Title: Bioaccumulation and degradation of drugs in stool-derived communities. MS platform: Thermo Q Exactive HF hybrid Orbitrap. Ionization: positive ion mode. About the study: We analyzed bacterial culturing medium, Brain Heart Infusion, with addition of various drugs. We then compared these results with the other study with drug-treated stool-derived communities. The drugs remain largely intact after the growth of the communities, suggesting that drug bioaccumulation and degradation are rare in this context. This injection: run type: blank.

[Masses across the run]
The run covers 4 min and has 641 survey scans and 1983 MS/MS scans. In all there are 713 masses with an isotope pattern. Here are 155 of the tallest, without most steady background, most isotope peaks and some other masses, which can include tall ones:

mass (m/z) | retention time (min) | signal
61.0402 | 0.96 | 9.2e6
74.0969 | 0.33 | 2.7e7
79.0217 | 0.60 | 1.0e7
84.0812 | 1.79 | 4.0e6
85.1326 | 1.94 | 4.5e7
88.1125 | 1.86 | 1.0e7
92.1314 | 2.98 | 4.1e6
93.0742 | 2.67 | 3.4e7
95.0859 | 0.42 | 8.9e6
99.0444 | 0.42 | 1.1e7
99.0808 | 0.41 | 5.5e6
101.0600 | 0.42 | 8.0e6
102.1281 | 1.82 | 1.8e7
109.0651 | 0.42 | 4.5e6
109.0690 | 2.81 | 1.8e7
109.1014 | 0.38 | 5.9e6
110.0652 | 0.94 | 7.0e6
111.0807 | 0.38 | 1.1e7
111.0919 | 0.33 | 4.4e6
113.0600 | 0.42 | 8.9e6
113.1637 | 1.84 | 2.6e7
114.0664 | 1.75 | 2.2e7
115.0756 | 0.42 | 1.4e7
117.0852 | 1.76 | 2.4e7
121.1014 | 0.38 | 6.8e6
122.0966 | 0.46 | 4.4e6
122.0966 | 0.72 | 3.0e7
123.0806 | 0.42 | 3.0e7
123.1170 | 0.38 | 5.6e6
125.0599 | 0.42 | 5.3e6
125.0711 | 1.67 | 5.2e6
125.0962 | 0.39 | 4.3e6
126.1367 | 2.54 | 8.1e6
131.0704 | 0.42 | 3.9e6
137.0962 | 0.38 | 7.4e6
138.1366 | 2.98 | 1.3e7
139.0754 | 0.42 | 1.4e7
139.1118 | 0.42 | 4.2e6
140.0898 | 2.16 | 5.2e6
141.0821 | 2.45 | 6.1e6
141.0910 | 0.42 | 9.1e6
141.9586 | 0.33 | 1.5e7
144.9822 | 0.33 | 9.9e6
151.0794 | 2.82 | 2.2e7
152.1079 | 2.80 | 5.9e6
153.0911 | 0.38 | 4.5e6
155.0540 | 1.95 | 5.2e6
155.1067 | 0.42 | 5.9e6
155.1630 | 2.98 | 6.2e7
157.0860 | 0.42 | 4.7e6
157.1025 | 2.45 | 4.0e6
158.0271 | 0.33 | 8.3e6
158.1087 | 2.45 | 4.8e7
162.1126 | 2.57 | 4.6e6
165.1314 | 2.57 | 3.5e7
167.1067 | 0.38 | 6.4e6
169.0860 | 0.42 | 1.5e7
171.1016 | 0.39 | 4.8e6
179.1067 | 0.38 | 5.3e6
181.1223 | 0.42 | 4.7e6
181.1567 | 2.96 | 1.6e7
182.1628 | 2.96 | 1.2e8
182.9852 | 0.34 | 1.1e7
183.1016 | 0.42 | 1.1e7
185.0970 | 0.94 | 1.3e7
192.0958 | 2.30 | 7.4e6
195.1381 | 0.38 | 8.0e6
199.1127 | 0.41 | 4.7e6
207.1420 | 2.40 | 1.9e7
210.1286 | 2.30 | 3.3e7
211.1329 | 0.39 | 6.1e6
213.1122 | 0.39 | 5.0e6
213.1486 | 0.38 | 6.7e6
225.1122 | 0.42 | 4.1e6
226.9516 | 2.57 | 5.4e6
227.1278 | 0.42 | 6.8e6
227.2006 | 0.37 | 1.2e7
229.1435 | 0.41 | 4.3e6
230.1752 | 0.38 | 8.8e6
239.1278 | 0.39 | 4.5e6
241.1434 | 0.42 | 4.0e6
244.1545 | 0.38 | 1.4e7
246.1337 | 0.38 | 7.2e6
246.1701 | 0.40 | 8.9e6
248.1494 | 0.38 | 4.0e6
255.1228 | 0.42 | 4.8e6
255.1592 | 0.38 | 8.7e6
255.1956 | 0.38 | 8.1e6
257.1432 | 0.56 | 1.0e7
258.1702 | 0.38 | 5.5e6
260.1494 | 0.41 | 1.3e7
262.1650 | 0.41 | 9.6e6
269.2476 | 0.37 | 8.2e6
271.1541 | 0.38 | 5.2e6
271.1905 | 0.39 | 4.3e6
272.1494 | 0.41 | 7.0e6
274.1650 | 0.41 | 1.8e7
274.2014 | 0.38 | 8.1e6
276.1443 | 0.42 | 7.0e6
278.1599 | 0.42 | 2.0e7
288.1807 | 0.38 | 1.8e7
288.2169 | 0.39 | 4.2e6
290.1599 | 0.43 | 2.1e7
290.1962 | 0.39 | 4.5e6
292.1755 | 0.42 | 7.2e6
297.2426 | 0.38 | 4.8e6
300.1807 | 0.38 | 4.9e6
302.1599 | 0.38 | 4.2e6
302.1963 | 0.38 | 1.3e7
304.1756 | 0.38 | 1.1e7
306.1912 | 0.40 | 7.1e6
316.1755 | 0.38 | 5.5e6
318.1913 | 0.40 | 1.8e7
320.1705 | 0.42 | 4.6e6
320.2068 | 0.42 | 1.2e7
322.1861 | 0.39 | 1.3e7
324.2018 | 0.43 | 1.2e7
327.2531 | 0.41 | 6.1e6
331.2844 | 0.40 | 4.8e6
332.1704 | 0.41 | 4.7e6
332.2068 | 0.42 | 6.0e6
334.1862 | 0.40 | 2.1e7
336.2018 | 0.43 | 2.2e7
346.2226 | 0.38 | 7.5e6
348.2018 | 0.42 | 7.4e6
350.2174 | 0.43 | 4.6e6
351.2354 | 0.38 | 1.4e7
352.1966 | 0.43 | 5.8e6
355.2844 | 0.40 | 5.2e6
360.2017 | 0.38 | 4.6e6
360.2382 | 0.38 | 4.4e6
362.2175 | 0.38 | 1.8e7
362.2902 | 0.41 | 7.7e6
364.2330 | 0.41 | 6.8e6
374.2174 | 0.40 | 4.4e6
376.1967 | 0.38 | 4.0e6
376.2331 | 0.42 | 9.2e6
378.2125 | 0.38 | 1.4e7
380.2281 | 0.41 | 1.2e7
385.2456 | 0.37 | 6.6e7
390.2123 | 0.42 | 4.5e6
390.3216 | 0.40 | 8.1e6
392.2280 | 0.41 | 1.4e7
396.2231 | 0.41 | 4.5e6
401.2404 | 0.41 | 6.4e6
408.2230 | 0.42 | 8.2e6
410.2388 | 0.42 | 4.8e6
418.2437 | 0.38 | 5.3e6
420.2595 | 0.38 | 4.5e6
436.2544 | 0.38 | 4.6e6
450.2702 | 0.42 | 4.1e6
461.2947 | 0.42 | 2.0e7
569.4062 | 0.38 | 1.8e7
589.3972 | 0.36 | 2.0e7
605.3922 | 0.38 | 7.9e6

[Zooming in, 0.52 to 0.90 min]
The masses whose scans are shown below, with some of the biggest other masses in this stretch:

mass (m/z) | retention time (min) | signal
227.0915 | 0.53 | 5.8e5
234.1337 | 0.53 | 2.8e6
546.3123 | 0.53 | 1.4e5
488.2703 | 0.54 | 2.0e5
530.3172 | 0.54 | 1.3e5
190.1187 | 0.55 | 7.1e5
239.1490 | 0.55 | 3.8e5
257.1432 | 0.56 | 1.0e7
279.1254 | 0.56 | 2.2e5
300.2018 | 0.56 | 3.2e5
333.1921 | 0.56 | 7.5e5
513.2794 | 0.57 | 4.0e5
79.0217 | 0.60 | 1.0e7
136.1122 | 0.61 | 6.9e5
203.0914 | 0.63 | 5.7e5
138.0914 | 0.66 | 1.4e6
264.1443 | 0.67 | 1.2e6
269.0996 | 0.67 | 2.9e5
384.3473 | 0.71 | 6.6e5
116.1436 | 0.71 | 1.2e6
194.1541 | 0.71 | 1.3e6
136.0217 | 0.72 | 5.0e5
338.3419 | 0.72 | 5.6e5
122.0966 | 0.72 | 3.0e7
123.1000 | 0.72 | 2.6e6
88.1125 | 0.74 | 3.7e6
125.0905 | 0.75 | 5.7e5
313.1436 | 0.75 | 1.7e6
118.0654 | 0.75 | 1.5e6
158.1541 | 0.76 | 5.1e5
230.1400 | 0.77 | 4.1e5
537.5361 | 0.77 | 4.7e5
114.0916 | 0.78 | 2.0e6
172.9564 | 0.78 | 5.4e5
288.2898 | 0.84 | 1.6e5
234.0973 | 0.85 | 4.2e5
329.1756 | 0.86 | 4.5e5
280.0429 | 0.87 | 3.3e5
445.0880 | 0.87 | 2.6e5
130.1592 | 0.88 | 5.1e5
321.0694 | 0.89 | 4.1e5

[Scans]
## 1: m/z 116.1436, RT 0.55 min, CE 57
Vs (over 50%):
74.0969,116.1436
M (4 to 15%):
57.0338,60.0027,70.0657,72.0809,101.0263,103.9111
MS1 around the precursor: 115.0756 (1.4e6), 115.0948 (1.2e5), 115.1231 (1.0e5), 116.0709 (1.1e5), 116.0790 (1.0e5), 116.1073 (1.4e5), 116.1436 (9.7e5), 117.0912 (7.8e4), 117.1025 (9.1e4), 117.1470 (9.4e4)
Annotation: Mass differences fit C3H6 to 74.0969. Assigned product ions: 74.0969 C4H12N+, 72.0809 C4H10N+. Likely formula C7H17N ([M+H]+, ion C7H18N+). Confidence 0.87. Class: Organonitrogen compounds.
Possible structures for C7H17N [M+H]+ (probability):
  Butylisopropylamine, CCCCNC(C)C 0.17
  methanidyl(dipropyl)azanium, [CH2-][NH+](CCC)CCC 0.03
  none of these 0.80

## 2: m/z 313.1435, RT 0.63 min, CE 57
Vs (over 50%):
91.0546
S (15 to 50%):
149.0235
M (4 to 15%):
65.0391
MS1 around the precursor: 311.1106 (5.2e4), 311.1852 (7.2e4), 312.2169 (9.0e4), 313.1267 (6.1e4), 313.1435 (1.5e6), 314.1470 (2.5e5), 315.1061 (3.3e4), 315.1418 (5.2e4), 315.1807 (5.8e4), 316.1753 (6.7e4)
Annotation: The ion is C19H21O4+. Confidence 1.00.

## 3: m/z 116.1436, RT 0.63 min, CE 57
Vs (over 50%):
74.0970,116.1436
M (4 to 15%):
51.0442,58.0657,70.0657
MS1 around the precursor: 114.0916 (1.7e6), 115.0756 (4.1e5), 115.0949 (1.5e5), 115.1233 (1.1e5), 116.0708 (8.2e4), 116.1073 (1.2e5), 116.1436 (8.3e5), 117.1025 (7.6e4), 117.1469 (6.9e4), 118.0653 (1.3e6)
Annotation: Mass differences fit C3H6 to 74.0970. Likely formula C7H17N ([M+H]+, ion C7H18N+). Confidence 0.88.
Possible structures for C7H17N [M+H]+ (probability):
  Butylisopropylamine, CCCCNC(C)C 0.17
  methanidyl(dipropyl)azanium, [CH2-][NH+](CCC)CCC 0.03
  none of these 0.80

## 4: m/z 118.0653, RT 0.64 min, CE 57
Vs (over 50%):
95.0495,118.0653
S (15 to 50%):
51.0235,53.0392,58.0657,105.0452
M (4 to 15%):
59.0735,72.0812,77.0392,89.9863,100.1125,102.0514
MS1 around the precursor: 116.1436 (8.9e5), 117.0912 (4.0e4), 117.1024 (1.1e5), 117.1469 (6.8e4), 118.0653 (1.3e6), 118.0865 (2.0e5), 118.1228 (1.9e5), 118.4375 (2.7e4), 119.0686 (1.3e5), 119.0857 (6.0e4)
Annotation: The ion is C8H8N+.

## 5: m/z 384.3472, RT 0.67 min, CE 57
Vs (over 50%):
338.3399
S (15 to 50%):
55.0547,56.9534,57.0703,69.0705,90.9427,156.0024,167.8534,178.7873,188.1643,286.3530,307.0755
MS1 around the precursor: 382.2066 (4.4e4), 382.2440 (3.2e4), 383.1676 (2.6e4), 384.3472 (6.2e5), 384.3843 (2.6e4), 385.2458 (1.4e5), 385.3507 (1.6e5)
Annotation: Fragment formulas: 188.1643 C10H22NO2+, 69.0705 C5H9+, 57.0703 C4H9+, 55.0547 C4H7+. The ion is C23H46NO3+.

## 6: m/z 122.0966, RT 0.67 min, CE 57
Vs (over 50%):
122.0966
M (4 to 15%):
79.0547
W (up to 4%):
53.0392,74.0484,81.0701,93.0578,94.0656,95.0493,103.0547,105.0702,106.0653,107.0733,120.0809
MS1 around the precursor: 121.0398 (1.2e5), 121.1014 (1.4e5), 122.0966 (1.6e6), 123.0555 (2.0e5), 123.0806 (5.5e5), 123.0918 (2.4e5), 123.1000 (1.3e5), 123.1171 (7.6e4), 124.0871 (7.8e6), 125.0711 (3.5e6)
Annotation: Fragment formulas: 106.0653 C7H8N+, 79.0547 C6H7+, 53.0392 C4H5+. Likely formula C8H11N ([M+H]+, ion C8H12N+). Confidence 0.94. Class: Pyridines and derivatives.
Possible structures for C8H11N [M+H]+ (probability):
  2,4,6-Trimethylpyridine, Cc1cc(C)nc(C)c1 0.48
  2,3,6-trimethylpyridine, Cc1ccc(C)c(C)n1 0.06
  none of these 0.46

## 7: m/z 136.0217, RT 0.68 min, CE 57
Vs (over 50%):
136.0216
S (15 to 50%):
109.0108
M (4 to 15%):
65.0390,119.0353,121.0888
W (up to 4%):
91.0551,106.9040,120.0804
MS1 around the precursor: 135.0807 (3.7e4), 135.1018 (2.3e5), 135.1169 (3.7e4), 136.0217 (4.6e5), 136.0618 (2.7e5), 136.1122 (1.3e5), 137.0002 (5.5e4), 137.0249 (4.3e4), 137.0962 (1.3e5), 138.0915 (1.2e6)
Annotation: The ion is C7H6NS+. Confidence 1.00. Class: Benzothiazoles.

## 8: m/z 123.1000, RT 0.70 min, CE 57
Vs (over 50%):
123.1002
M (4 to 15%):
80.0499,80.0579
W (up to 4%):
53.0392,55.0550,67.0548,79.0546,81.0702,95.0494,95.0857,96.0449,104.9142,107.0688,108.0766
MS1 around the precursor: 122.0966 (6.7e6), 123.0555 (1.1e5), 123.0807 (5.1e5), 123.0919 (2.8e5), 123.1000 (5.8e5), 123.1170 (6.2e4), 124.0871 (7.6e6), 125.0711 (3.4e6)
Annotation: The ion is C8H12N+. What was isolated is the M+1 isotope of that ion. The spectrum may be mixed.

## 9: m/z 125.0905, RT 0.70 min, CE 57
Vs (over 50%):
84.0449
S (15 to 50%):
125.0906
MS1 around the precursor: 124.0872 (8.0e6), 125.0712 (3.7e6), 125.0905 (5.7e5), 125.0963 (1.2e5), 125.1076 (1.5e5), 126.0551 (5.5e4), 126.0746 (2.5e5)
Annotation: The ion is C6H10N3+. What was isolated is the M+1 isotope of that ion. The spectrum may be mixed.

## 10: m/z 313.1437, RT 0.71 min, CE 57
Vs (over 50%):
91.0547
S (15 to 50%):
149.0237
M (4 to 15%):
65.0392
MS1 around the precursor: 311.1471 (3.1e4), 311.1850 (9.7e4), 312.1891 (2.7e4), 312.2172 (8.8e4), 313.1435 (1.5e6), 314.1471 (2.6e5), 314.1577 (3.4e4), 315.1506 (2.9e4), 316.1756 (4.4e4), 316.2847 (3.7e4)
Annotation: Fragments: 149.0237 C8H5O3+, 91.0547 C7H7+. The ion is C19H21O4+. Confidence 1.00. Class: Benzene and substituted derivatives.

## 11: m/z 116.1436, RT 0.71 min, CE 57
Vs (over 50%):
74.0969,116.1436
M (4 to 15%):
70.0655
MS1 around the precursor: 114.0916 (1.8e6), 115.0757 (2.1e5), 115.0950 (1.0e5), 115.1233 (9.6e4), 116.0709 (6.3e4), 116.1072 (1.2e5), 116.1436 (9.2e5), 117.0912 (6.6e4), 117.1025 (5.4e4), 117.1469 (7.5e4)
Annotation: Mass differences fit C3H6 to 74.0969. Likely formula C7H17N ([M+H]+, ion C7H18N+). A better scan would help confirm this. Confidence 0.83.
Possible structures for C7H17N [M+H]+ (probability):
  Butylisopropylamine, CCCCNC(C)C 0.16
  methanidyl(dipropyl)azanium, [CH2-][NH+](CCC)CCC 0.03
  none of these 0.81

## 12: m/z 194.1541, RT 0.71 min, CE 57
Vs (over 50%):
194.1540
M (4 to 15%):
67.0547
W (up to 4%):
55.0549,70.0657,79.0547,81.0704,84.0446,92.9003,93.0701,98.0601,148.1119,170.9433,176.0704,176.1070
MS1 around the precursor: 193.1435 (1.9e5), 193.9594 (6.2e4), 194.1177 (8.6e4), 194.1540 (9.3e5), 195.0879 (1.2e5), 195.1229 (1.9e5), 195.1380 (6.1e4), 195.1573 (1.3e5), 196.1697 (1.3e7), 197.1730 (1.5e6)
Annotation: Mass differences fit C2H6O to 148.1119. Fragment formulas: 98.0601 C5H8NO+, 93.0701 C7H9+, 84.0446 C4H6NO+, 79.0547 C6H7+, 70.0657 C4H8N+, 67.0547 C5H7+. Likely formula C12H19NO ([M+H]+, ion C12H20NO+). Confidence 0.81.
Possible structures for C12H19NO [M+H]+ (probability):
  1-azatricyclo[7.3.1.05,13]tridecan-2-one, O=C1CCC2CCCC3CCCN1C32 0.15
  4-methyl-9-azatricyclo[7.3.0.03,5]dodecan-8-one, CC1C2CCC(=O)N3CCCC3CC12 0.06
  C=CCC1CCCC(=O)N2CCCC12 0.05
  none of these 0.74

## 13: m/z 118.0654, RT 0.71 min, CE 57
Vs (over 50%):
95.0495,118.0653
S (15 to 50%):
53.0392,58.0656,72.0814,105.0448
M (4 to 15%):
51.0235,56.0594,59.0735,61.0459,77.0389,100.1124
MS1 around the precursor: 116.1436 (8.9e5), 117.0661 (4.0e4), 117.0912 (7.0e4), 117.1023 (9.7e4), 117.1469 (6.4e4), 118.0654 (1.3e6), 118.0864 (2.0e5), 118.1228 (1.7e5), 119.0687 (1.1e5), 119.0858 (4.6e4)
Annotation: The ion is C8H8N+.

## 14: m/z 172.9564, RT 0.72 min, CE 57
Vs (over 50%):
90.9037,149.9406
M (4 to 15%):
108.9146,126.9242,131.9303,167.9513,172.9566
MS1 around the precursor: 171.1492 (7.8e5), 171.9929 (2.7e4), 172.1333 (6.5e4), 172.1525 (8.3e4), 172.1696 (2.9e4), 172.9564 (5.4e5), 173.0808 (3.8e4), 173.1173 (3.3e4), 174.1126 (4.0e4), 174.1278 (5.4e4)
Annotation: Reads as inorganic or metal-containing ion. Confidence 0.80.

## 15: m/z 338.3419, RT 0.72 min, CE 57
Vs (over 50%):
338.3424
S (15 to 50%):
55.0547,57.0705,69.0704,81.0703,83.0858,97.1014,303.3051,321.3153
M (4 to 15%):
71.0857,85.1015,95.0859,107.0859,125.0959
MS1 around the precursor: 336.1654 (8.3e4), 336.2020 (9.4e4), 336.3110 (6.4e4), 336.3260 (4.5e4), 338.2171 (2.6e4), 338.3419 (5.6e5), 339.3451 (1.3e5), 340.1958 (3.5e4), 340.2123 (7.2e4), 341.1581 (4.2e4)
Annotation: Tentative: FA 22:1 amide (C22H43NO, [M+H]+).

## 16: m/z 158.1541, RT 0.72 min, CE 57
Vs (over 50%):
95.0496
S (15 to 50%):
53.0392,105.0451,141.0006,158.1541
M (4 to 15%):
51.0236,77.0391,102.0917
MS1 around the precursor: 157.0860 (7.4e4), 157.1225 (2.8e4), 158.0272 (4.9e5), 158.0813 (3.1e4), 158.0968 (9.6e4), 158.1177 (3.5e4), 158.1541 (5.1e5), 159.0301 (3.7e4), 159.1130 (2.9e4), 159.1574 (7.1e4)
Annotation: Tentative composition C9H20NO+. This spectrum alone may not be enough to confirm it. Some main peaks are unassigned, so the spectrum may be mixed. The spectrum may be mixed.

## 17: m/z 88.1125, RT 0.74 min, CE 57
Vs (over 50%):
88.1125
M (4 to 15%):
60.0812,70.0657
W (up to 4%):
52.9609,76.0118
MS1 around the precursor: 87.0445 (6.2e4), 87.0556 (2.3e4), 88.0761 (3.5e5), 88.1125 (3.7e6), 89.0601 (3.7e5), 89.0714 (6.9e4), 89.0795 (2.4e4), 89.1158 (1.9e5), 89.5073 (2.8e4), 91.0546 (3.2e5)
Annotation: Mass differences fit C2H4 to 60.0812. Tentative composition C5H14N+.

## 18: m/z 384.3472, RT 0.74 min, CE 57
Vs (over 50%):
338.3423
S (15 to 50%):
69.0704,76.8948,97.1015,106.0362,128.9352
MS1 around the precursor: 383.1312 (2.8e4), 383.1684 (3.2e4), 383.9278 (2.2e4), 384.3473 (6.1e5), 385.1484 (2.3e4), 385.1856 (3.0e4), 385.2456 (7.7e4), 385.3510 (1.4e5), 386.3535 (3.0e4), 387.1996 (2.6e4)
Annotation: The ion is C23H46NO3+. Confidence 1.00.
Possible structures for C23H45NO3 [M+H]+ (probability):
  Serinolamide A, CCCCCCCCCCCCCC=CCCC(=O)N(C)C(CO)COC 0.21
  none of these 0.79

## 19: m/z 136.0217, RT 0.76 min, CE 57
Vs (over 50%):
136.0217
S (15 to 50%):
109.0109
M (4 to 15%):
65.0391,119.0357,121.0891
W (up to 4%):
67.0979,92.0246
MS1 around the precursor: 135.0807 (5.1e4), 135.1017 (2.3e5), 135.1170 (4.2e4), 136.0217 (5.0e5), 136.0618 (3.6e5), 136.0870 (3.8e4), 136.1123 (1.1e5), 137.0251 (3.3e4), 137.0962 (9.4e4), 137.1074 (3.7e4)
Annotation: Mass differences fit HCN to 109.0109. Peaks explained: 109.0109 C6H5S+, 65.0391 C5H5+. Tentative composition C7H6NS+. Confidence 0.87. The spectrum may be mixed.

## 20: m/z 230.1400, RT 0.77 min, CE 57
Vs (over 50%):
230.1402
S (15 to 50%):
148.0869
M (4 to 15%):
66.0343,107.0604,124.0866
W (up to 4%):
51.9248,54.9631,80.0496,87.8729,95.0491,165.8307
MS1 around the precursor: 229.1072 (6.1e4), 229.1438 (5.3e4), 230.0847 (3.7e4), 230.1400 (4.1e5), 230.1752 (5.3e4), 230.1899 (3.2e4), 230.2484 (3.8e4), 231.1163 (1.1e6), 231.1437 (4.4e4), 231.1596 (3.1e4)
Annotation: Fragments with one fitting formula: 107.0604 C6H7N2+, 95.0491 C6H7O+, 80.0496 C5H6N+, 66.0343 C4H4N+.

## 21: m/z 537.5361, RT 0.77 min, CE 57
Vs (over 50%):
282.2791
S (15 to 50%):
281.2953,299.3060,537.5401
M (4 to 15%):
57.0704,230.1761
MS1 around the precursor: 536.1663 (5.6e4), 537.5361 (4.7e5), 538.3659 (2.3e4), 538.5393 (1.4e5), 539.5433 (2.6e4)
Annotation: Fragments: 299.3060 C18H39N2O+, 282.2791 C18H36NO+, 281.2953 C18H37N2+, 57.0704 C4H9+. Likely N-[2-(hexadecanoylamino)ethyl]hexadecanamide, CCCCCCCCCCCCCCCC(=O)NCCNC(=O)CCCCCCCCCCCCCCC or a close isomer (C34H68N2O2, [M+H]+). Confidence 0.72.

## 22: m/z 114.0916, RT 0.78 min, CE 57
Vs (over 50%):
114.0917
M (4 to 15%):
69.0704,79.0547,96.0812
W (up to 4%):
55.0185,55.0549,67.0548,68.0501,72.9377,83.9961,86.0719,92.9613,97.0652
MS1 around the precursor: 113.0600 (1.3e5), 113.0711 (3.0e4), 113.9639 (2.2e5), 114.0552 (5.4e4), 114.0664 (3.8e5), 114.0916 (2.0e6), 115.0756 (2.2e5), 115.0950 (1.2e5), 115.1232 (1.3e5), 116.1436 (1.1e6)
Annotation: Peaks explained: 79.0547 C6H7+, 69.0704 C5H9+. The ion is C6H12NO+. Confidence 1.00.

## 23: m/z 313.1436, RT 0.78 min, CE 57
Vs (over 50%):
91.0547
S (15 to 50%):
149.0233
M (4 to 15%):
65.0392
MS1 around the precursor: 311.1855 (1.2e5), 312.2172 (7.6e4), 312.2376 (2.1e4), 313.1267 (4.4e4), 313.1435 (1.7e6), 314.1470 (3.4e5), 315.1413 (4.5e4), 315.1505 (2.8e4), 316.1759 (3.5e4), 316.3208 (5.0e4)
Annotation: Likely Benzyl butyl phthalate, CCCCOC(=O)c1ccccc1C(=O)OCc1ccccc1 or a close isomer (C19H20O4, [M+H]+). Confidence 0.85.

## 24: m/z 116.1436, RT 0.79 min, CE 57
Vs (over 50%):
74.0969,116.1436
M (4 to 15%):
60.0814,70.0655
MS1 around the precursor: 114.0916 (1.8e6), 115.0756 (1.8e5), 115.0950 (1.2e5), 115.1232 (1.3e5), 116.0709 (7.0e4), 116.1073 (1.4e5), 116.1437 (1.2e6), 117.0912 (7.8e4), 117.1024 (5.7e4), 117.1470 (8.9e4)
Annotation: The ion is C7H18N+. Confidence 0.97. Class: Organonitrogen compounds.
Possible structures for C7H17N [M+H]+ (probability):
  CCCN(CC)CC 0.30
  N-methyl-N-propan-2-ylpropan-2-amine, CC(C)N(C)C(C)C 0.04
  N-methyl-N-propan-2-ylpropan-1-amine, CCCN(C)C(C)C 0.03
  none of these 0.63

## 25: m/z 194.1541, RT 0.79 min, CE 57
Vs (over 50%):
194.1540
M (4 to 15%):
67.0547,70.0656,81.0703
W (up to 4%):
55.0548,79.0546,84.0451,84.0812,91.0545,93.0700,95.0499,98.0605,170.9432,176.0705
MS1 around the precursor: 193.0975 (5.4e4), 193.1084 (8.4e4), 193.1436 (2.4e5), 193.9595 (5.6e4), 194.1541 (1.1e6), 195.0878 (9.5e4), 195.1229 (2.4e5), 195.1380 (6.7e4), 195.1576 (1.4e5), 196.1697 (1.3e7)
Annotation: Fragment formulas: 93.0700 C7H9+, 81.0703 C6H9+, 79.0546 C6H7+, 70.0656 C4H8N+, 67.0547 C5H7+, 55.0548 C4H7+. Likely formula C12H19NO ([M+H]+, ion C12H20NO+). Confidence 0.83.
Possible structures for C12H19NO [M+H]+ (probability):
  1-azatricyclo[7.3.1.05,13]tridecan-2-one, O=C1CCC2CCCC3CCCN1C32 0.15
  4-methyl-9-azatricyclo[7.3.0.03,5]dodecan-8-one, CC1C2CCC(=O)N3CCCC3CC12 0.06
  C=CCC1CCCC(=O)N2CCCC12 0.05
  none of these 0.74

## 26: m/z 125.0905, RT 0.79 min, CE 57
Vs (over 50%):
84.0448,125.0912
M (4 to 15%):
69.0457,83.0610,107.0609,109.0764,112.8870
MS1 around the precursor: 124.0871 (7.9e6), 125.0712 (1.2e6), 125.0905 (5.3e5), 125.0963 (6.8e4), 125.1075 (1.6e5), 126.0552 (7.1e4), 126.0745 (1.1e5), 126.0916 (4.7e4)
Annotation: Tentative composition C6H10N3+. What was isolated is the M+1 isotope of that ion. The spectrum may be mixed.

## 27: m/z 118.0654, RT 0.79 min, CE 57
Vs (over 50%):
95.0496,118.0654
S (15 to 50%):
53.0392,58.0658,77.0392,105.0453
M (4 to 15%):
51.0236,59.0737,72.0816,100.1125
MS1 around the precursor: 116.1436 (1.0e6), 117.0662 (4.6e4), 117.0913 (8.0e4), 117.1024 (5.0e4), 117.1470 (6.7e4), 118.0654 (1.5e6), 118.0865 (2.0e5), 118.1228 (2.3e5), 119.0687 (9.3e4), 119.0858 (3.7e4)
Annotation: Peaks explained: 77.0392 C6H5+, 53.0392 C4H5+, 51.0236 C4H3+. Tentative composition C8H8N+.

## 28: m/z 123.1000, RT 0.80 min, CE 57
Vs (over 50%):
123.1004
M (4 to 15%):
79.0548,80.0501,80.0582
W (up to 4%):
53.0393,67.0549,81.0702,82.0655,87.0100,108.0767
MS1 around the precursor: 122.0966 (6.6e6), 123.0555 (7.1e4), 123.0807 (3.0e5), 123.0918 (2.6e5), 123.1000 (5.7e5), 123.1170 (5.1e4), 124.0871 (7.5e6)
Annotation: Likely formula C8H11N ([M+H]+, ion C8H12N+). What was isolated is the M+1 isotope of that ion. Confidence 0.83. The spectrum may be mixed.

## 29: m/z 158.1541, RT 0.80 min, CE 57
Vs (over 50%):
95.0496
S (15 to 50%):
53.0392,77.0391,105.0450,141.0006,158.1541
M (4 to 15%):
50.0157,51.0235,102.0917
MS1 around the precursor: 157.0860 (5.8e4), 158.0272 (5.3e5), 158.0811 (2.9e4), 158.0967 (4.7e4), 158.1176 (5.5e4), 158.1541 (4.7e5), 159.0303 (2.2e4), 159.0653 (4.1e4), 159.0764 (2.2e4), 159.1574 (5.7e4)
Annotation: Tentative composition C9H20NO+. This spectrum alone may not be enough to confirm it. Some main peaks are unassigned, so the spectrum may be mixed. The spectrum may be mixed.

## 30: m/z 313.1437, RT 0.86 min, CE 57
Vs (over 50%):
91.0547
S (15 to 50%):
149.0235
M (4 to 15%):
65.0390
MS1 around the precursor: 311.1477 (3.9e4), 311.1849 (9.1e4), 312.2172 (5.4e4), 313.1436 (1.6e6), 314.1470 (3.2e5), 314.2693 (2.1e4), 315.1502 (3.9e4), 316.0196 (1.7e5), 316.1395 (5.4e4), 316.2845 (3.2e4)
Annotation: The ion is C19H21O4+. Confidence 1.00.

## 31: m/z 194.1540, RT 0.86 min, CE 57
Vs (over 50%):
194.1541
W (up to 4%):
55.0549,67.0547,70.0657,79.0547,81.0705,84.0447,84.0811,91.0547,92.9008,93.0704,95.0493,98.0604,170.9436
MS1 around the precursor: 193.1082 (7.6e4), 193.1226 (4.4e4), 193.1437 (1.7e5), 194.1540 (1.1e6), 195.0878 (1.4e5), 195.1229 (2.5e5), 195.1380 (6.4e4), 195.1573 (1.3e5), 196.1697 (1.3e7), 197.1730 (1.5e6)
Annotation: Likely formula C12H19NO ([M+H]+, ion C12H20NO+). Confidence 0.83.
Possible structures for C12H19NO [M+H]+ (probability):
  1-azatricyclo[7.3.1.05,13]tridecan-2-one, O=C1CCC2CCCC3CCCN1C32 0.15
  4-methyl-9-azatricyclo[7.3.0.03,5]dodecan-8-one, CC1C2CCC(=O)N3CCCC3CC12 0.06
  C=CCC1CCCC(=O)N2CCCC12 0.05
  none of these 0.74

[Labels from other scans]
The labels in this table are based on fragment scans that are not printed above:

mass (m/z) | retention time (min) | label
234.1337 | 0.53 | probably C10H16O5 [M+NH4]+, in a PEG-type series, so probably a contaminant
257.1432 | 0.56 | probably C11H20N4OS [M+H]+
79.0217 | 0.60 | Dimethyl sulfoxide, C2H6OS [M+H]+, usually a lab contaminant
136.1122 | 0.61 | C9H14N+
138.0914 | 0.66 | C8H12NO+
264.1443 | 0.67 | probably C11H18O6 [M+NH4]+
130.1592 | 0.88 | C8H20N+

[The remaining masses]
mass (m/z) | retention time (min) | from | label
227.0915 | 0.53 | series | probably a PEG-type polymer or detergent, one of a series 44.026 Da apart in neutral mass
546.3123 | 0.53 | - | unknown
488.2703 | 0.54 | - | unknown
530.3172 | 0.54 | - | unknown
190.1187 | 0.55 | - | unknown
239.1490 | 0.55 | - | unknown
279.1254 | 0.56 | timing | probably [M+Na]+ of the molecule that gives 257.1432 (C11H20N4OS)
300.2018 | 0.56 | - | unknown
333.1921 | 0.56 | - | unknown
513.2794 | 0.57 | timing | probably [2M+H]+ of the molecule that gives 257.1432 (C11H20N4OS)
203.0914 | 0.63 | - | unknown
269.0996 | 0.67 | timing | probably [M+Na]+ of the molecule that gives 264.1443 (C11H18O6)
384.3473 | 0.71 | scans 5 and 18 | probably C23H46NO3+
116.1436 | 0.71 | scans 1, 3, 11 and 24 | probably C7H17N [M+H]+
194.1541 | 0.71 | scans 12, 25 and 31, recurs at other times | probably C12H19NO [M+H]+ (perhaps background, or a peak's tail)
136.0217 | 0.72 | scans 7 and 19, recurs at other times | C7H6NS+ (perhaps background, or a peak's tail)
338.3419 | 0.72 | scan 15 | tentatively FA 22:1 amide or an isomer, C22H43NO [M+H]+, usually a lab contaminant
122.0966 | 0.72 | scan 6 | probably C8H11N [M+H]+
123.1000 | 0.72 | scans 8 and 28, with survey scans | probably an isotope peak of 122.0966
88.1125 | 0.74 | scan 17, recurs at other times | tentatively C5H14N+ (perhaps background, or a peak's tail)
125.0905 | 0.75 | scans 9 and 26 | perhaps an isotope peak of C6H10N3+
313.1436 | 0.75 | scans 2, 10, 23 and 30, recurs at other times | likely Benzyl butyl phthalate or an isomer, C19H20O4 [M+H]+, usually a lab contaminant (perhaps background, or a peak's tail)
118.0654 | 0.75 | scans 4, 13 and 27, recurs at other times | probably C8H8N+ (perhaps background, or a peak's tail)
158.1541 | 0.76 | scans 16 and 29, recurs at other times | tentatively C9H20NO+ (the spectrum may be mixed) (perhaps background, or a peak's tail)
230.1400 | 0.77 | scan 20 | unknown
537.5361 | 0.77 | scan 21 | likely N-[2-(hexadecanoylamino)ethyl]hexadecanamide or an isomer, C34H68N2O2 [M+H]+, usually a lab contaminant
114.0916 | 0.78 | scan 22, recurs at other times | C6H12NO+ (perhaps background, or a peak's tail)
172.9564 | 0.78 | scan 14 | probably an inorganic or metal-containing ion
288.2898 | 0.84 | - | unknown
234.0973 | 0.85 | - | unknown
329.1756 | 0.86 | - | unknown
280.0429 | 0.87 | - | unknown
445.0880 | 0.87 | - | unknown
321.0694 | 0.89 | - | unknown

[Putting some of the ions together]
- At 0.56 min, 3 masses probably come from one molecule, C11H20N4OS: 257.1432 [M+H]+, 279.1254 [M+Na]+ and 513.2794 [2M+H]+.
- At 0.67 min, 2 masses probably come from one molecule, C11H18O6: 264.1443 [M+NH4]+ and 269.0996 [M+Na]+.